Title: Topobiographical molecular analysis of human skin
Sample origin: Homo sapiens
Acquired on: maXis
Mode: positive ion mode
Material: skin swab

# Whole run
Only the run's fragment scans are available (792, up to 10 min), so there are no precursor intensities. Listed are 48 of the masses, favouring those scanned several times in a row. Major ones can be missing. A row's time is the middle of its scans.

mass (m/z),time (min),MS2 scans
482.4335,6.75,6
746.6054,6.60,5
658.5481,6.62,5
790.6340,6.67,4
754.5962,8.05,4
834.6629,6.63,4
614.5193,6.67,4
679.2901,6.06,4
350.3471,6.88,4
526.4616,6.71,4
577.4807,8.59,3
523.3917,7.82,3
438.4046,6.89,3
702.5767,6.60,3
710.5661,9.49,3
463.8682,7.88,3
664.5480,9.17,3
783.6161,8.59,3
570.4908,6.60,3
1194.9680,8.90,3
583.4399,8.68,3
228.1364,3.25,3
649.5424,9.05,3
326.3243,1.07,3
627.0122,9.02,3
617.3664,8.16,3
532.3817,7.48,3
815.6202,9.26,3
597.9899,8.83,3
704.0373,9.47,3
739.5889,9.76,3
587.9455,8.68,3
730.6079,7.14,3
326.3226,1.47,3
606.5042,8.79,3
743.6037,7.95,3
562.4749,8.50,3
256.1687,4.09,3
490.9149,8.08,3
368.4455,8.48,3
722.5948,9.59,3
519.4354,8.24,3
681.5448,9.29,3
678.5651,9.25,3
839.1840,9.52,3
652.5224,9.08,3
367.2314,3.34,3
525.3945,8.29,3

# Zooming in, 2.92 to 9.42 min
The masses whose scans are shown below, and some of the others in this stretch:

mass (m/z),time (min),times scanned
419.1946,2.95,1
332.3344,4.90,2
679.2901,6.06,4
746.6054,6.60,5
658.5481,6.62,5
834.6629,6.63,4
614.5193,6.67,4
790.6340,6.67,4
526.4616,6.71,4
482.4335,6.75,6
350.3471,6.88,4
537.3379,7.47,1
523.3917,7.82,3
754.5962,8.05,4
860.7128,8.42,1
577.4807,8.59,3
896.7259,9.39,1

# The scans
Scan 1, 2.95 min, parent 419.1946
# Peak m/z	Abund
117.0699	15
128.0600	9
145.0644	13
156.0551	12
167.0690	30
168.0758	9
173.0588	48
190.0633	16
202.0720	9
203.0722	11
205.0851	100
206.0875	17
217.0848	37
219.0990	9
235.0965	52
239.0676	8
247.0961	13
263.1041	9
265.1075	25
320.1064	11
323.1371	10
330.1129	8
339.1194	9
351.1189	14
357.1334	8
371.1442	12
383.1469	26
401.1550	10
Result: Likely metal adduct ion.

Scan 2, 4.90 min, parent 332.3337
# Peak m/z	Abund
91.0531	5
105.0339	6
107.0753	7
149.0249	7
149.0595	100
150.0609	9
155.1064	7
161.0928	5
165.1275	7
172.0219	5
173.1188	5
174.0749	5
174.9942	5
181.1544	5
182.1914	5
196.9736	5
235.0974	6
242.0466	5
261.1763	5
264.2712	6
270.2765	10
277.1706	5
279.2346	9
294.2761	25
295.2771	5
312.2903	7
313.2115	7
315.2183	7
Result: Tentative composition C23H42N+. A better scan would help confirm this.

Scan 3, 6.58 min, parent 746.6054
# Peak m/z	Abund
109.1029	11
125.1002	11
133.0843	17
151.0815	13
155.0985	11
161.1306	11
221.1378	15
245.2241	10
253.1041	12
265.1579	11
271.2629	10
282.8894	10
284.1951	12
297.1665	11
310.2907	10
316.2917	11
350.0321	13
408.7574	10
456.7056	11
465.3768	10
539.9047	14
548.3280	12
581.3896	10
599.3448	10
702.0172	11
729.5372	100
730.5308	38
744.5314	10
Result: Tentative composition C42H85NO7P+.

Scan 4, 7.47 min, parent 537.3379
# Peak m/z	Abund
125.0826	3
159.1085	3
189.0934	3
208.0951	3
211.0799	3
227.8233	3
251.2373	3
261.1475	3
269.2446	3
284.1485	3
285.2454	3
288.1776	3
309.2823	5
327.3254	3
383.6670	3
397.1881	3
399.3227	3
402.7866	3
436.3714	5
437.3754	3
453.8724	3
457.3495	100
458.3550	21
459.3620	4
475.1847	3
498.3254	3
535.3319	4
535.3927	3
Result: Tentative composition C29H49N2O5S+.
Structure candidates for C29H48N2O5S [M+H]+, most likely first:
CCCCCCCCCCCCCCCCCCC1CC(=O)N(c2ccc(NS(C)(=O)=O)c(O)c2)C1=O: 0.37
none of these: 0.63

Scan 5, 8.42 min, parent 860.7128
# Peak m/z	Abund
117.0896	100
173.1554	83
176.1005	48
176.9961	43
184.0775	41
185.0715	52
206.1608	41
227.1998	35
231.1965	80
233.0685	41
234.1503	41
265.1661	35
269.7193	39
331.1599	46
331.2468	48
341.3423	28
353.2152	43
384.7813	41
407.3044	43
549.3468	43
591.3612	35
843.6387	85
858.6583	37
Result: Tentatively the lipid PC 41:0 (C49H98NO8P, [M+H]+).
Fragment ions:
m/z 549.3468 C28H54O8P+
m/z 341.3423 C22H45O2+
m/z 331.2468 C18H35O5+
m/z 234.1503 C14H20NO2+
m/z 227.1998 C14H27O2+
m/z 117.0896 C6H13O2+

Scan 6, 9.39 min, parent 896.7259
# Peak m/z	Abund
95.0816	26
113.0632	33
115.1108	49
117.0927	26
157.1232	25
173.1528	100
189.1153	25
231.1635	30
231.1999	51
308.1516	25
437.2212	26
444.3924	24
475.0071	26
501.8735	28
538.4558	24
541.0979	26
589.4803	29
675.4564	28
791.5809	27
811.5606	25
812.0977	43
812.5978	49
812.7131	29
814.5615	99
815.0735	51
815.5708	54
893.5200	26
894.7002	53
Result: Tentative composition C56H98NO7+. Another ion of the same compound would help confirm this.

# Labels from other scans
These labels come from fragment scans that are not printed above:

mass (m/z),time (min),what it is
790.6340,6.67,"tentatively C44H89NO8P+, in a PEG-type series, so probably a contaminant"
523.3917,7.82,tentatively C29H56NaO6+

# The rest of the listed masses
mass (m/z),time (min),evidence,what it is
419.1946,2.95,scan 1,probably a metal adduct ion
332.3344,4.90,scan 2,tentatively C23H42N+
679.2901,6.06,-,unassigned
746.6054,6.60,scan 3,"tentatively C42H85NO7P+, in a PEG-type series, so probably a contaminant"
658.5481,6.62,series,"likely a PEG-type polymer or detergent, in a series 44.026 Da apart in neutral mass"
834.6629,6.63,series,"likely a PEG-type polymer or detergent, in a series 44.026 Da apart in neutral mass"
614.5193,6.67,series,"likely a PEG-type polymer or detergent, in a series 44.026 Da apart in neutral mass"
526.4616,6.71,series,"likely a PEG-type polymer or detergent, in a series 44.026 Da apart in neutral mass"
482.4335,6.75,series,"likely a PEG-type polymer or detergent, in a series 44.026 Da apart in neutral mass"
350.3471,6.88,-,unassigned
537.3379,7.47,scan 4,tentatively C29H49N2O5S+
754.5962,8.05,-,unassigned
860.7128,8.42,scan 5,"tentatively PC 41:0, C49H98NO8P [M+H]+"
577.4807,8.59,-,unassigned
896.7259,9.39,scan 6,tentatively C56H98NO7+